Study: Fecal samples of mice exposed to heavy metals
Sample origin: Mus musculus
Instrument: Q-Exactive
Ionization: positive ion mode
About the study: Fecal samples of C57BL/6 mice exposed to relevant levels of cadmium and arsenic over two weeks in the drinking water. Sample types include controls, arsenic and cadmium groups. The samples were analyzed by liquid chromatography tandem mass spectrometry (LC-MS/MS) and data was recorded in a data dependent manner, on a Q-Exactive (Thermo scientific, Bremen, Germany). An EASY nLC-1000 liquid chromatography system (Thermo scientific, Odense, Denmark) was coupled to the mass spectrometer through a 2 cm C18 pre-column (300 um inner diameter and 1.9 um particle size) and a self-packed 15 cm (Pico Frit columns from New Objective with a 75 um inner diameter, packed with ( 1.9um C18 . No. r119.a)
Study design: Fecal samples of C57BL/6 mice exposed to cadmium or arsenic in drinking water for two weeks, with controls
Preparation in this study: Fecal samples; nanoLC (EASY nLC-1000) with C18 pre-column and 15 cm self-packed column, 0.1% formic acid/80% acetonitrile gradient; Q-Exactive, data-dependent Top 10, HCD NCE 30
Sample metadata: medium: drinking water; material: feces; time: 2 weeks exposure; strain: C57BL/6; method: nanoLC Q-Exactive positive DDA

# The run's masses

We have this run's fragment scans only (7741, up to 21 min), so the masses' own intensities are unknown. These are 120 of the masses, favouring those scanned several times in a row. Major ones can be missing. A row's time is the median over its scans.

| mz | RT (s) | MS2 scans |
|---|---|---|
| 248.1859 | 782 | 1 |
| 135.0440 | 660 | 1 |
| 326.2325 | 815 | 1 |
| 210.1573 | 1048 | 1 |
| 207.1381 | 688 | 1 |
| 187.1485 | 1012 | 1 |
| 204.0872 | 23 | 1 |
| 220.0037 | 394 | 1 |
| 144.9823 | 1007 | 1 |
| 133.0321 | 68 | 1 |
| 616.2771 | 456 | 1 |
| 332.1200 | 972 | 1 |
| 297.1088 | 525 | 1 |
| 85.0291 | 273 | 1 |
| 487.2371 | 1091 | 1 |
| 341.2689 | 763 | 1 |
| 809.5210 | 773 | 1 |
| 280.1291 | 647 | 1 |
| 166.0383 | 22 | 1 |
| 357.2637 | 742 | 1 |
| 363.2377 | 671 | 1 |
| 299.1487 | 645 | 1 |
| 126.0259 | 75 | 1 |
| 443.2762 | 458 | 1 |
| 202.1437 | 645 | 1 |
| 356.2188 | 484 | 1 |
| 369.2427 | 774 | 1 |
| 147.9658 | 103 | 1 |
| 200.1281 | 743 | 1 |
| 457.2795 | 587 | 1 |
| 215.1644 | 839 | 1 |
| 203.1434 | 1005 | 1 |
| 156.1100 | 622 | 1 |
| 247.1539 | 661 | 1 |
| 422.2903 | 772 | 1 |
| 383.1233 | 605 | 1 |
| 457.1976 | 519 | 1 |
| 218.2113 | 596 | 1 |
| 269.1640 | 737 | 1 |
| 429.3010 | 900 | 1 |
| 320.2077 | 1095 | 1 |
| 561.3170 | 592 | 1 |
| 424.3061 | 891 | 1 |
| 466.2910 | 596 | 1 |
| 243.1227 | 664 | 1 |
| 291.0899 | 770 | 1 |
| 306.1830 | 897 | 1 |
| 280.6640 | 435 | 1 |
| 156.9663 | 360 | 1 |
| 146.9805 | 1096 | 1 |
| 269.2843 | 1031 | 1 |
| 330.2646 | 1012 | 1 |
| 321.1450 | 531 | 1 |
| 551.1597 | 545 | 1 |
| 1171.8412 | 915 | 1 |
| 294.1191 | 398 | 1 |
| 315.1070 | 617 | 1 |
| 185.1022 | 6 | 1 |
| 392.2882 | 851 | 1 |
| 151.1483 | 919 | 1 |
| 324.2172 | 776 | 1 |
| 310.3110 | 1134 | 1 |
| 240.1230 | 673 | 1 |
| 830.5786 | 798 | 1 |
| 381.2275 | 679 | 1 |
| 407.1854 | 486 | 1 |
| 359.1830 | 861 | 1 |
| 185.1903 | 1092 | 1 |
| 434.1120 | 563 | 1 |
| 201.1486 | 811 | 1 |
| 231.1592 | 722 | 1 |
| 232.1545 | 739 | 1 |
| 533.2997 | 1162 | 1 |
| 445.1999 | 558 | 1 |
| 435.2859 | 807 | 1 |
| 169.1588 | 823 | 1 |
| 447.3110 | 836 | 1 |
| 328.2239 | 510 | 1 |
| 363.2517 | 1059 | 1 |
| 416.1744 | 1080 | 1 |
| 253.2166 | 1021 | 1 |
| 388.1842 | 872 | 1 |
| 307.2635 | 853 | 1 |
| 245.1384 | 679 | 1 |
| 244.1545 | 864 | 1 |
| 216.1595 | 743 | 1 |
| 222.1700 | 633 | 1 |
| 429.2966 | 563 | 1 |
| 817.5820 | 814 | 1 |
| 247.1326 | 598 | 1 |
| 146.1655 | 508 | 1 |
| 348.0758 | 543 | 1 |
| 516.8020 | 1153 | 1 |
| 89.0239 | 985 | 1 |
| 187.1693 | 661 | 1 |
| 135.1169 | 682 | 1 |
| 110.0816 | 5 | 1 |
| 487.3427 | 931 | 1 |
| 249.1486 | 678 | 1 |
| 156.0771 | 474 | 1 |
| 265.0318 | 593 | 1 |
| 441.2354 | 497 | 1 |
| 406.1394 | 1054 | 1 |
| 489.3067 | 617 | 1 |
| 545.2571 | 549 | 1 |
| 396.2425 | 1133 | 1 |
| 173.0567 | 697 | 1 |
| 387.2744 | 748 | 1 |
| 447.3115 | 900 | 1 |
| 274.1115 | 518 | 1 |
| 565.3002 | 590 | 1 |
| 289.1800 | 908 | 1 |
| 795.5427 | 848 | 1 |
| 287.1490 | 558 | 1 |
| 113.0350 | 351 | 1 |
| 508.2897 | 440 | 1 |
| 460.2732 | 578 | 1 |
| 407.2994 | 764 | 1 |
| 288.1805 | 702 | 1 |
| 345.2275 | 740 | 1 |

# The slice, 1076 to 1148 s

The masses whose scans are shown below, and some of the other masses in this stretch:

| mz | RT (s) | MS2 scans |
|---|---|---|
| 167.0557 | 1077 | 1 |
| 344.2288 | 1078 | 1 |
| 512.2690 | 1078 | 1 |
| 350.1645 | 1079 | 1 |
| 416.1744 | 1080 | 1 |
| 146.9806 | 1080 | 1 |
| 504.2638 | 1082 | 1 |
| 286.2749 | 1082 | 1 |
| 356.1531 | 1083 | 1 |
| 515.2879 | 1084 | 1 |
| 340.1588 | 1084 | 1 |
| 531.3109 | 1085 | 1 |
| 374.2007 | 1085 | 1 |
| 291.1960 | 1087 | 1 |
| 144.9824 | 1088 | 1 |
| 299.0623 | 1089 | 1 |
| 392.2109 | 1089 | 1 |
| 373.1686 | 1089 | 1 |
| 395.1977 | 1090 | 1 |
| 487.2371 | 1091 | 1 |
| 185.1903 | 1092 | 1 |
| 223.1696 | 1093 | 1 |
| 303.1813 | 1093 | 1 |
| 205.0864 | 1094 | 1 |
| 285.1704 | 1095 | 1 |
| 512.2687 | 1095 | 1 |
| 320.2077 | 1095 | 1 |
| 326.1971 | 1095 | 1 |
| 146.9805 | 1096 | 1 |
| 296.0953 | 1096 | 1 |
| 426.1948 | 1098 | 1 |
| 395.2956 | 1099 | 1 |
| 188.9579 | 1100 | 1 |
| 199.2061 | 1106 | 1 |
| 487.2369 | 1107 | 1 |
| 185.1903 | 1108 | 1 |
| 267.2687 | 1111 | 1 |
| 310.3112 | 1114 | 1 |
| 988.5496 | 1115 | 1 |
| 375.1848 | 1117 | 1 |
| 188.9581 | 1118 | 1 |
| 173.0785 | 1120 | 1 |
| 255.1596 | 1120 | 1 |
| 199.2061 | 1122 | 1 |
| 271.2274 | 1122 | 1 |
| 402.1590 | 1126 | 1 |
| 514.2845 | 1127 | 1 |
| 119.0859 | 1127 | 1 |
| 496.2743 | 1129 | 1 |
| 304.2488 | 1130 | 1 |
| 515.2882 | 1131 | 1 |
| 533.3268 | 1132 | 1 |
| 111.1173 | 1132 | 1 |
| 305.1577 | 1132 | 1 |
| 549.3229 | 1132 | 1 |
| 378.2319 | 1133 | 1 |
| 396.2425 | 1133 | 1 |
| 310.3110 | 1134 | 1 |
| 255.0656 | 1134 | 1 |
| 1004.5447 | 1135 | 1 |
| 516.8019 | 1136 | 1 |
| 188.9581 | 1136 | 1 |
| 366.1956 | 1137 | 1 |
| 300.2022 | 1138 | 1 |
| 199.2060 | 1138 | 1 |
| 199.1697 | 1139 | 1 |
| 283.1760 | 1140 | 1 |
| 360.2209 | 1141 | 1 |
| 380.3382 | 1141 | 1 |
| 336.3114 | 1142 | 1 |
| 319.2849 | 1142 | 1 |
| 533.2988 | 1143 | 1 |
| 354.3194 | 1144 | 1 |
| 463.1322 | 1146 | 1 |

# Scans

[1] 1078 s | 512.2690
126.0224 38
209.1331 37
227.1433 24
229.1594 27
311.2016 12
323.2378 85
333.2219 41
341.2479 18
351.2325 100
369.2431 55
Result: Tentative composition C26H42NO7S+. Estimated probability 0.66. Likely class: Steroids and steroid derivatives.
Annotated peaks: m/z 126.0224 C2H8NO3S+ | m/z 209.1331 C16H17+ | m/z 227.1433 C16H19O+ | m/z 229.1594 C16H21O+ | m/z 311.2016 C21H27O2+ | m/z 323.2378 C23H31O+ | m/z 333.2219 C24H29O+ | m/z 341.2479 C23H33O2+ | m/z 351.2325 C24H31O2+ | m/z 369.2431 C24H33O3+

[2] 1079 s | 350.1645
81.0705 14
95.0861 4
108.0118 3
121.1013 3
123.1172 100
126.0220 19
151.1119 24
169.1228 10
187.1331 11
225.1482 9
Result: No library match. Candidate ion formulas, none certain: C15H28NO6S+ 0.35. Fragments with one fitting formula: 123.1172 C9H15+, 81.0705 C6H9+.

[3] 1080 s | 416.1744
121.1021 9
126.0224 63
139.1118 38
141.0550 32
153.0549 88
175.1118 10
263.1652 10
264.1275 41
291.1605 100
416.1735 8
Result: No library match. Candidate ion formulas, none certain: C19H30NO7S+ 0.40; C21H27N3O4P+ 0.14. Fragments with one fitting formula: 121.1021 C9H13+.

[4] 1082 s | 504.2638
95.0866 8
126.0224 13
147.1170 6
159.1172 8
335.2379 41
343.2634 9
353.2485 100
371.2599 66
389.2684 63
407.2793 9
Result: Likely formula C24H38O8S ([M+NH4]+, ion C24H42NO8S+).

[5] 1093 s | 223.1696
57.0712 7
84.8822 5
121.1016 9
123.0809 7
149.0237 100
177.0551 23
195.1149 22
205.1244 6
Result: The ion is C14H23O2+. This scan alone may not settle the call. Some main peaks are unassigned, so the spectrum may be mixed.

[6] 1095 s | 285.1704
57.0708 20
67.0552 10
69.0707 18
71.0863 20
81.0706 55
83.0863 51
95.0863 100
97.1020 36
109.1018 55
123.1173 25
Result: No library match. Candidate ion formulas, none certain: C15H25O5+ 0.78. The first would be C15H24O5 as [M+H]+. Under C15H25O5+: peaks explained: 123.1173 C9H15+, 109.1018 C8H13+, 97.1020 C7H13+, 95.0863 C7H11+, 83.0863 C6H11+, 81.0706 C6H9+, 71.0863 C5H11+, 69.0707 C5H9+, 67.0552 C5H7+, 57.0708 C4H9+. Neutral losses: C6H10O5 to 123.1173.

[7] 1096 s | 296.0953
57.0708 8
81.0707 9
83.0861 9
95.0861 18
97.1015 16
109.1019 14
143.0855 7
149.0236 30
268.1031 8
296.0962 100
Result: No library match. Candidate ion formulas, none certain: C14H18NO4S+ 0.66. The first would be C14H17NO4S as [M+H]+. Under C14H18NO4S+: peaks explained: 149.0236 C8H5O3+, 143.0855 C11H11+, 109.1019 C8H13+, 97.1015 C7H13+, 95.0861 C7H11+, 83.0861 C6H11+, 81.0707 C6H9+, 57.0708 C4H9+.

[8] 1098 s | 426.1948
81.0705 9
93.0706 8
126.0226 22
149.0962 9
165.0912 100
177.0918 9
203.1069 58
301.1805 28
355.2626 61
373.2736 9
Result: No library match. Formula: undetermined. Fragments with one fitting formula: 93.0706 C7H9+, 81.0705 C6H9+.

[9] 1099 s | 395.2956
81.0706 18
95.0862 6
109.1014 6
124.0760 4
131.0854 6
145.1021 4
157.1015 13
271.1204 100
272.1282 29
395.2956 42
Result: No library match. Formula: undetermined. Fragments with one fitting formula: 157.1015 C12H13+, 131.0854 C10H11+, 109.1014 C8H13+, 95.0862 C7H11+, 81.0706 C6H9+.

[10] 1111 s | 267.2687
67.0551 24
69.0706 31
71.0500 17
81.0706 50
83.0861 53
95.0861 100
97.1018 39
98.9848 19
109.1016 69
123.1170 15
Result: Tentatively the lipid FOH 18:2 (C18H34O, [M+H]+). Estimated probability 0.53.
Annotated peaks: m/z 67.0551 C5H7+ | m/z 69.0706 C5H9+ | m/z 71.0500 C4H7O+ | m/z 81.0706 C6H9+ | m/z 83.0861 C6H11+ | m/z 95.0861 C7H11+ | m/z 97.1018 C7H13+ | m/z 109.1016 C8H13+ | m/z 123.1170 C9H15+

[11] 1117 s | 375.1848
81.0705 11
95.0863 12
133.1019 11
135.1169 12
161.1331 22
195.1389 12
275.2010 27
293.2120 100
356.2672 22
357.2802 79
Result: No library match. Formula: undetermined. Fragments with one fitting formula: 161.1331 C12H17+, 135.1169 C10H15+, 133.1019 C10H13+, 95.0863 C7H11+, 81.0705 C6H9+.

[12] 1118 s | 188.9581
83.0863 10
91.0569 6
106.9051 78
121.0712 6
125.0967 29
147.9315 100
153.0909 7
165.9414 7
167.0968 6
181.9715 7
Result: Likely inorganic or metal-containing ion. Estimated probability 0.80.

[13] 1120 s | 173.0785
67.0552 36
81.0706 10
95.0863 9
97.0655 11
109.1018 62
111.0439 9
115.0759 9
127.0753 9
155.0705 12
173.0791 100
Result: Tentative composition C6H14NaO4+.

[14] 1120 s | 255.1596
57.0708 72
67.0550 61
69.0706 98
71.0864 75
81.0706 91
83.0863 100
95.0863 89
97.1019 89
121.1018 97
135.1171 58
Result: Likely formula C14H22O4 ([M+H]+, ion C14H23O4+). Estimated probability 0.77.
Annotated peaks: m/z 57.0708 C4H9+ | m/z 67.0550 C5H7+ | m/z 69.0706 C5H9+ | m/z 71.0864 C5H11+ | m/z 81.0706 C6H9+ | m/z 83.0863 C6H11+ | m/z 95.0863 C7H11+ | m/z 97.1019 C7H13+ | m/z 121.1018 C9H13+ | m/z 135.1171 C10H15+

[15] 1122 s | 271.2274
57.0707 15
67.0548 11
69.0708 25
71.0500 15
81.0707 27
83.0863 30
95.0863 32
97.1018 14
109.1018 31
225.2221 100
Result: The ion is C16H31O3+. Estimated probability 1.00. Likely class: Fatty Acyls.
Annotated peaks: m/z 57.0707 C4H9+ | m/z 67.0548 C5H7+ | m/z 69.0708 C5H9+ | m/z 71.0500 C4H7O+ | m/z 81.0707 C6H9+ | m/z 83.0863 C6H11+ | m/z 95.0863 C7H11+ | m/z 97.1018 C7H13+ | m/z 109.1018 C8H13+ | m/z 225.2221 C15H29O+

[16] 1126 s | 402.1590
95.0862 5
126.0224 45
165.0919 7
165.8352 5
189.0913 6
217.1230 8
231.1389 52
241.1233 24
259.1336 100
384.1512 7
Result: Likely formula C18H27NO7S ([M+H]+, ion C18H28NO7S+). Estimated probability 0.91.
Annotated peaks: m/z 95.0862 C7H11+ | m/z 126.0224 C2H8NO3S+ | m/z 165.0919 C10H13O2+ | m/z 189.0913 C12H13O2+ | m/z 217.1230 C14H17O2+ | m/z 231.1389 C15H19O2+ | m/z 241.1233 C16H17O2+ | m/z 259.1336 C16H19O3+ | m/z 384.1512 C18H26NO6S+

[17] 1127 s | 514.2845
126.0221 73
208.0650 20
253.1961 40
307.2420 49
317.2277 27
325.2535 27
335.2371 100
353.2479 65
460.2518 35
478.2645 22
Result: Likely formula C26H43NO7S ([M+H]+, ion C26H44NO7S+). Estimated probability 0.90. Likely class: Steroids and steroid derivatives. This scan alone may not settle the call.
Annotated peaks: m/z 126.0221 C2H8NO3S+ | m/z 208.0650 C7H14NO4S+ | m/z 253.1961 C19H25+ | m/z 307.2420 C23H31+ | m/z 317.2277 C24H29+ | m/z 325.2535 C23H33O+ | m/z 335.2371 C24H31O+ | m/z 353.2479 C24H33O2+ | m/z 460.2518 C26H38NO4S+ | m/z 478.2645 C26H40NO5S+
Chance of each structure for C26H43NO7S [M+H]+: CC(=CCC(=O)NCCS(=O)(=O)O)C1CCC2C3C(O)C(O)C4CC(O)CCC4(C)C3CCC12C (in silico) 0.18 | CC(C=CC(=O)NCCS(=O)(=O)O)C1CCC2C3C(O)CC4CC(O)CCC4(C)C3CC(O)C12C (in silico) 0.03 | other 0.79

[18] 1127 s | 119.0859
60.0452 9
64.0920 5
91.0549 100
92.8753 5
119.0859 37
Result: The ion is C9H11+. Estimated probability 1.00.
Annotated peaks: m/z 91.0549 C7H7+ | m/z 119.0859 C9H11+ precursor

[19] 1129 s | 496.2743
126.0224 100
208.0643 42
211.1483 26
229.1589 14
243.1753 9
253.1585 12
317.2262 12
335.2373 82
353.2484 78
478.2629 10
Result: [M+H-H2O]+ of C26H43NO7S; probably CC(CCC(=O)NCCS(=O)(=O)O)C1CCC2C3C(O)CC4CC(=O)CCC4(C)C3CC(O)C12C or a near isomer. Estimated probability 0.81. Likely class: Steroids and steroid derivatives.
Annotated peaks: m/z 126.0224 C2H8NO3S+ | m/z 208.0643 C7H14NO4S+ | m/z 211.1483 C16H19+ | m/z 229.1589 C16H21O+ | m/z 243.1753 C17H23O+ | m/z 253.1585 C18H21O+ | m/z 317.2262 C24H29+ | m/z 335.2373 C24H31O+ | m/z 353.2484 C24H33O2+ | m/z 478.2629 C26H40NO5S+
Chance of each structure: CC(CCC(=O)NCCS(=O)(=O)O)C1CCC2C3C(O)CC4CC(=O)CCC4(C)C3CC(O)C12C as [M+H-H2O]+ 0.19 | CC(CCC(=O)NCCS(=O)(=O)O)C1CCC2C3CCC4CC(=O)CCC4(C)C3=CC(O)C12C as [M+H]+ (in silico) 0.11 | other 0.70

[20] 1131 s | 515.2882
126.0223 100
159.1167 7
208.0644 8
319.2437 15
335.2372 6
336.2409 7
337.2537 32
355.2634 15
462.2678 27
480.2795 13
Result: Likely formula C26H43NO7S ([M+H]+, ion C26H44NO7S+). Estimated probability 0.81. Likely class: Steroids and steroid derivatives. The selected precursor is its M+1 isotope peak.

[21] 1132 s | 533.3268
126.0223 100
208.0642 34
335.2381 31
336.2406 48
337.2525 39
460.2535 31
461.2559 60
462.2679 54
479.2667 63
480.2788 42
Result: Tentatively CC(CC(O)C(=O)NCCS(=O)(=O)O)C1CCC2C3C(O)CC4CC(O)CCC4(C)C3CCC12C or a related isomer (C26H45NO7S, [M+NH4]+). Estimated probability 0.65. Likely class: Steroids and steroid derivatives.
Annotated peaks: m/z 126.0223 C2H8NO3S+ | m/z 208.0642 C7H14NO4S+ | m/z 336.2406 C16H34NO6+ | m/z 460.2535 C23H40O7S+• | m/z 461.2559 C23H41O7S+ | m/z 462.2679 C26H40NO4S+ | m/z 480.2788 C26H42NO5S+
Chance of each structure for C26H45NO7S [M+NH4]+: CC(CC(O)C(=O)NCCS(=O)(=O)O)C1CCC2C3C(O)CC4CC(O)CCC4(C)C3CCC12C 0.33 | other 0.67

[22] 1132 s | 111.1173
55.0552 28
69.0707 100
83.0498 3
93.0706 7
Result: The ion is C8H15+. May be an in-source fragment. Estimated probability 1.00.
Annotated peaks: m/z 55.0552 C4H7+ | m/z 69.0707 C5H9+

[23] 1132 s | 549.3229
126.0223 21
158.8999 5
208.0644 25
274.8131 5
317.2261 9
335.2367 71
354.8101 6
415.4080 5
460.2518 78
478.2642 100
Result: Likely formula C26H45NO8S ([M+NH4]+, ion C26H49N2O8S+). Estimated probability 0.88. Likely class: Steroids and steroid derivatives.
Annotated peaks: m/z 126.0223 C2H8NO3S+ | m/z 208.0644 C7H14NO4S+ | m/z 317.2261 C16H33N2O2S+ | m/z 460.2518 C26H38NO4S+ | m/z 478.2642 C26H40NO5S+
Chance of each structure for C26H45NO8S [M+NH4]+: CC(CC(O)C(=O)NCCS(=O)(=O)O)C1CCC2C3C(O)CC4CC(O)CCC4(C)C3CC(O)C12C 0.26 | CC(CC(O)C(=O)NCCS(=O)(=O)O)C1CC(O)C2C3C(O)CC4CC(O)CCC4(C)C3CCC12C 0.06 | other 0.68

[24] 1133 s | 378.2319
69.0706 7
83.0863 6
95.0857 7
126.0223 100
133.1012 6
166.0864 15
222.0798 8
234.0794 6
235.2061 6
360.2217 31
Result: Tentative composition C18H36NO5S+. Estimated probability 0.58.
Annotated peaks: m/z 69.0706 C5H9+ | m/z 83.0863 C6H11+ | m/z 95.0857 C7H11+ | m/z 126.0223 C2H8NO3S+ | m/z 133.1012 C10H13+ | m/z 166.0864 C9H12NO2+ | m/z 222.0798 C8H16NO4S+ | m/z 234.0794 C9H16NO4S+ | m/z 235.2061 C16H27O+ | m/z 360.2217 C18H34NO4S+

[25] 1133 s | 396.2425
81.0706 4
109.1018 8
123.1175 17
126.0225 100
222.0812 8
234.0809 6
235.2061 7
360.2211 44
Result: Likely formula C18H37NO6S ([M+H]+, ion C18H38NO6S+). Estimated probability 0.82. Likely class: Fatty Acyls.
Annotated peaks: m/z 81.0706 C6H9+ | m/z 109.1018 C8H13+ | m/z 123.1175 C9H15+ | m/z 126.0225 C2H8NO3S+ | m/z 222.0812 C8H16NO4S+ | m/z 235.2061 C16H27O+ | m/z 360.2211 C18H34NO4S+
Chance of each structure for C18H37NO6S [M+H]+: O=C(CCCCCCCCC(O)CCCCCCO)NCCS(=O)(=O)O (in silico) 0.13 | CCCCCCCCCC(O)(CO)CCC(C)C(=O)NCCS(=O)(=O)O (in silico) 0.03 | other 0.84

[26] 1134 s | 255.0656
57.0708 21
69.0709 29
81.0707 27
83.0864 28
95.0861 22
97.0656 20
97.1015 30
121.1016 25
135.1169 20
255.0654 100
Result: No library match. Formula: undetermined. Fragments with one fitting formula: 97.0656 C6H9O+, 83.0864 C6H11+, 81.0707 C6H9+, 69.0709 C5H9+, 57.0708 C4H9+.

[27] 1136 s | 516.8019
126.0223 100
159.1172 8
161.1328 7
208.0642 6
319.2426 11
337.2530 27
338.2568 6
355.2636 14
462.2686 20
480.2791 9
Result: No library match. Formula: undetermined. Fragments with one fitting formula: 161.1328 C12H17+, 159.1172 C12H15+.

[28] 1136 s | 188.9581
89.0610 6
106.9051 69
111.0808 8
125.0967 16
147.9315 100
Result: Likely inorganic or metal-containing ion. Estimated probability 0.80.

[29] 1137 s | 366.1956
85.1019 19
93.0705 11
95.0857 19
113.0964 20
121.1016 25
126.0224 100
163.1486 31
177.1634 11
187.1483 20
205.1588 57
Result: Tentatively the lipid FA 14:1;O2 amide of taurine (C16H31NO6S, [M+H]+). Estimated probability 0.51.
Annotated peaks: m/z 85.1019 C6H13+ | m/z 93.0705 C7H9+ | m/z 95.0857 C7H11+ | m/z 113.0964 C7H13O+ | m/z 121.1016 C9H13+ | m/z 126.0224 C2H8NO3S+ | m/z 163.1486 C12H19+ | m/z 187.1483 C14H19+ | m/z 205.1588 C14H21O+

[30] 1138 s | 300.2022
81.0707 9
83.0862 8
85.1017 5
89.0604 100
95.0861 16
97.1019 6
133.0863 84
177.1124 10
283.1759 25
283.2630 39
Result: [M+NH4]+ of C12H26O7, probably Hexaethylene glycol, OCCOCCOCCOCCOCCOCCO. Estimated probability 0.90. Likely class: Organooxygen compounds.
Annotated peaks: m/z 81.0707 C6H9+ | m/z 83.0862 C6H11+ | m/z 85.1017 C6H13+ | m/z 89.0604 C4H9O2+ | m/z 95.0861 C7H11+ | m/z 97.1019 C7H13+ | m/z 133.0863 C6H13O3+ | m/z 283.1759 C12H27O7+
Chance of each structure for C12H26O7 [M+NH4]+: Hexaethylene glycol, OCCOCCOCCOCCOCCOCCO 0.90 | other 0.10

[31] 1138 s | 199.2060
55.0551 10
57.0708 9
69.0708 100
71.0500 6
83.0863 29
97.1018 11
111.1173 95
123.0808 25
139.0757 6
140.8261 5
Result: Likely formula C13H26O ([M+H]+, ion C13H27O+). Estimated probability 0.96.
Annotated peaks: m/z 55.0551 C4H7+ | m/z 57.0708 C4H9+ | m/z 69.0708 C5H9+ | m/z 71.0500 C4H7O+ | m/z 83.0863 C6H11+ | m/z 97.1018 C7H13+ | m/z 111.1173 C8H15+

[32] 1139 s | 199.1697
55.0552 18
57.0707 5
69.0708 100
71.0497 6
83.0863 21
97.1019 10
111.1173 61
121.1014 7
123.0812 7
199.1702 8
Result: Likely formula C12H22O2 ([M+H]+, ion C12H23O2+). Estimated probability 0.86.
Annotated peaks: m/z 55.0552 C4H7+ | m/z 57.0707 C4H9+ | m/z 69.0708 C5H9+ | m/z 71.0497 C4H7O+ | m/z 83.0863 C6H11+ | m/z 97.1019 C7H13+ | m/z 111.1173 C8H15+ | m/z 121.1014 C9H13+ | m/z 199.1702 C12H23O2+ precursor

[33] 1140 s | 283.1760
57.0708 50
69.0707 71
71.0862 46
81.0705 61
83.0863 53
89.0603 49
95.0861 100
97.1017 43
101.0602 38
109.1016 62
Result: Likely formula C12H26O7 ([M+H]+, ion C12H27O7+). Estimated probability 0.76.
Annotated peaks: m/z 57.0708 C4H9+ | m/z 69.0707 C5H9+ | m/z 71.0862 C5H11+ | m/z 81.0705 C6H9+ | m/z 83.0863 C6H11+ | m/z 89.0603 C4H9O2+ | m/z 95.0861 C7H11+ | m/z 97.1017 C7H13+ | m/z 101.0602 C5H9O2+ | m/z 109.1016 C8H13+
Chance of each structure for C12H26O7 [M+H]+: Hexaethylene glycol, OCCOCCOCCOCCOCCOCCO 0.29 | other 0.71

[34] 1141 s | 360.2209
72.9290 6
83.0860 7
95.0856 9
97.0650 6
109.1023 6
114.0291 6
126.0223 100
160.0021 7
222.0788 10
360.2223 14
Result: Likely formula C18H33NO4S ([M+H]+, ion C18H34NO4S+). Estimated probability 0.71.
Annotated peaks: m/z 83.0860 C6H11+ | m/z 95.0856 C7H11+ | m/z 97.0650 C6H9O+ | m/z 109.1023 C8H13+ | m/z 126.0223 C2H8NO3S+ | m/z 360.2223 C18H34NO4S+ precursor

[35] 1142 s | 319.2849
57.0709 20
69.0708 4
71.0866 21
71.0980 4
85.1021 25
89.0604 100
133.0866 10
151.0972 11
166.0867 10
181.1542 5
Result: Level 2: Triethylene Glycol Monododecyl Ether | C18H38O4 | [M+H]+ | CCCCCCCCCCCCOCCOCCOCCO Branching and double-bond position are not determined by this spectrum.
Annotated peaks: m/z 57.0709 C4H9+ | m/z 71.0866 C5H11+ | m/z 85.1021 C6H13+ | m/z 151.0972 C6H15O4+

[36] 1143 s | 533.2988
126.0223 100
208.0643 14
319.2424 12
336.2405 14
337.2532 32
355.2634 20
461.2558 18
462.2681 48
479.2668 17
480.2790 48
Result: Likely formula C26H45NO8S ([M+H]+, ion C26H46NO8S+). Estimated probability 0.80. Likely class: Steroids and steroid derivatives. The selected precursor is its M+1 isotope peak.

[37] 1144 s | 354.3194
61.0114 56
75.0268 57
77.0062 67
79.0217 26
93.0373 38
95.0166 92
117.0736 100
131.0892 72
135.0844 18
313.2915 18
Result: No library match. Formula: undetermined.

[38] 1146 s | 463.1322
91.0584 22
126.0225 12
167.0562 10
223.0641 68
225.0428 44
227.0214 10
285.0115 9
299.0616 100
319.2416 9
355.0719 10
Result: Likely siloxane background ion. Estimated probability 0.99.

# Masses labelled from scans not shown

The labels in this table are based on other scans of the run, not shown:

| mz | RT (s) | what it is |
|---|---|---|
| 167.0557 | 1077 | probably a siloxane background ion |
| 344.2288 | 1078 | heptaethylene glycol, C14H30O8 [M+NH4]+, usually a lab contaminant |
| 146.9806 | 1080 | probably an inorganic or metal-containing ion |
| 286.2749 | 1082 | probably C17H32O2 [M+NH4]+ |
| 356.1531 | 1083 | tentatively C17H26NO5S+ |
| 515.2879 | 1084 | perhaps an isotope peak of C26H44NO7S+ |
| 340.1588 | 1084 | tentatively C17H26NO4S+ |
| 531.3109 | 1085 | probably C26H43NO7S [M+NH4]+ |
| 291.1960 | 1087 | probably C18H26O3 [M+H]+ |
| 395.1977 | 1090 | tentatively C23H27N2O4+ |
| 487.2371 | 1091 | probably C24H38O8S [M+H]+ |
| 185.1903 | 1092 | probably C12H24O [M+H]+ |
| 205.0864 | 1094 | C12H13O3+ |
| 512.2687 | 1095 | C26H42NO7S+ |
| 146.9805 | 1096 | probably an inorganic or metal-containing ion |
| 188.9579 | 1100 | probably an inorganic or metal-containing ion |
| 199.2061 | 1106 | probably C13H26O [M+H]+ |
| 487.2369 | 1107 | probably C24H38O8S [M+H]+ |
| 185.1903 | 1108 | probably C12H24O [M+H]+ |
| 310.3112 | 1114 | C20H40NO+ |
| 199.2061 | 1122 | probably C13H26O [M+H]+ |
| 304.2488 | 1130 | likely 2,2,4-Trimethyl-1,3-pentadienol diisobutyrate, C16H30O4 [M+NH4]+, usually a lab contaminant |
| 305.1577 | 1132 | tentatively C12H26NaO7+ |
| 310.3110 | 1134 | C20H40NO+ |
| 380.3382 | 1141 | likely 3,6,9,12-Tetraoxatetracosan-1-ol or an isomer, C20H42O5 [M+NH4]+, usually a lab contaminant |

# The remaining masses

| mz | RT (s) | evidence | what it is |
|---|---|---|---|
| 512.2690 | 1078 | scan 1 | tentatively C26H42NO7S+ |
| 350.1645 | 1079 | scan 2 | unknown |
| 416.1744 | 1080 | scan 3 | unknown |
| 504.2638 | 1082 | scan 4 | probably C24H38O8S [M+NH4]+ |
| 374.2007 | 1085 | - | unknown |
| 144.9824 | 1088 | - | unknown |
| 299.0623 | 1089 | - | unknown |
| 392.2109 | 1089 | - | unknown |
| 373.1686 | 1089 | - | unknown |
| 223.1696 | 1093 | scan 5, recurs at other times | probably C14H23O2+ (the spectrum may be mixed) (perhaps background, or a peak's tail) |
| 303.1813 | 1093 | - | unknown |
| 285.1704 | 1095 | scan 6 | unknown |
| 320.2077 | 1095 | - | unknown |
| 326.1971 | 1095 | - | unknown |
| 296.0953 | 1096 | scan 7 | unknown |
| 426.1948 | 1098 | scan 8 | unknown |
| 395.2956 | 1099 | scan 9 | unknown |
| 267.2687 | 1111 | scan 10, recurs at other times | tentatively FOH 18:2, C18H34O [M+H]+ (perhaps background, or a peak's tail) |
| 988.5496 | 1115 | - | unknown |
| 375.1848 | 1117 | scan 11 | unknown |
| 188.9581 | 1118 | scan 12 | probably an inorganic or metal-containing ion |
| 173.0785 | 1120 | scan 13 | tentatively C6H14NaO4+ |
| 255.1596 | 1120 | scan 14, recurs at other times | probably C14H22O4 [M+H]+ (perhaps background, or a peak's tail) |
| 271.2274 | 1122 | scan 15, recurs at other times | C16H31O3+ (perhaps background, or a peak's tail) |
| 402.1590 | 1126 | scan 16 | probably C18H27NO7S [M+H]+ |
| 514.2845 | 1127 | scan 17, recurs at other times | probably C26H43NO7S [M+H]+ (perhaps background, or a peak's tail) |
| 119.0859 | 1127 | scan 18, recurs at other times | C9H11+ (perhaps background, or a peak's tail) |
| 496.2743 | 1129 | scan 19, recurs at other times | likely CC(CCC(=O)NCCS(=O)(=O)O)C1CCC2C3C(O)CC4CC(=O)CCC4(C)C3CC(O)C12C or an isomer, C26H43NO7S [M+H-H2O]+ (perhaps background, or a peak's tail) |
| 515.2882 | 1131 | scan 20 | perhaps an isotope peak of C26H44NO7S+ |
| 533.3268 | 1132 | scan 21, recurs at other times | tentatively CC(CC(O)C(=O)NCCS(=O)(=O)O)C1CCC2C3C(O)CC4CC(O)CCC4(C)C3CCC12C or an isomer, C26H45NO7S [M+NH4]+ (perhaps background, or a peak's tail) |
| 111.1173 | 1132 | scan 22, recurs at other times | C8H15+ (perhaps background, or a peak's tail) |
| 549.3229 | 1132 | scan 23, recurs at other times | probably C26H45NO8S [M+NH4]+ (perhaps background, or a peak's tail) |
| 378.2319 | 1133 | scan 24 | tentatively C18H36NO5S+ |
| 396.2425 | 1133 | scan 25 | probably C18H37NO6S [M+H]+ |
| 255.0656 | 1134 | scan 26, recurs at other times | unknown (perhaps background, or a peak's tail) |
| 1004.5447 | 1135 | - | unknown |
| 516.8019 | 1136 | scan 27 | unknown |
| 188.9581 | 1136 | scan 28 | probably an inorganic or metal-containing ion |
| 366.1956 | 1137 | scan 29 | tentatively FA 14:1;O2 amide of taurine, C16H31NO6S [M+H]+ |
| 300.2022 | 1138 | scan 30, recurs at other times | likely Hexaethylene glycol, C12H26O7 [M+NH4]+, usually a lab contaminant (perhaps background, or a peak's tail) |
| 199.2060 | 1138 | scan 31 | probably C13H26O [M+H]+ |
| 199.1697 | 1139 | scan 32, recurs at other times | probably C12H22O2 [M+H]+ (perhaps background, or a peak's tail) |
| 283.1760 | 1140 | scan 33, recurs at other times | probably C12H26O7 [M+H]+ (perhaps background, or a peak's tail) |
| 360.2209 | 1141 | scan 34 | probably C18H33NO4S [M+H]+ |
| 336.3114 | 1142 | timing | probably [M+NH4]+ of the molecule that gives 319.2849 (putatively Triethylene Glycol Monododecyl Ether or an isomer), usually a lab contaminant |
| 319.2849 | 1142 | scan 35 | putatively Triethylene Glycol Monododecyl Ether or an isomer, C18H38O4 [M+H]+, usually a lab contaminant |
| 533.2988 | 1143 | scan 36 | perhaps an isotope peak of C26H46NO8S+ |
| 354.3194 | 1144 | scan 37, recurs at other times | unknown (perhaps background, or a peak's tail) |
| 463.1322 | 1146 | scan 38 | probably a siloxane background ion |

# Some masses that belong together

- At 1142 s, 2 masses probably come from one molecule, putatively Triethylene Glycol Monododecyl Ether or an isomer (C18H38O4), usually a lab contaminant: 319.2849 [M+H]+ and 336.3114 [M+NH4]+.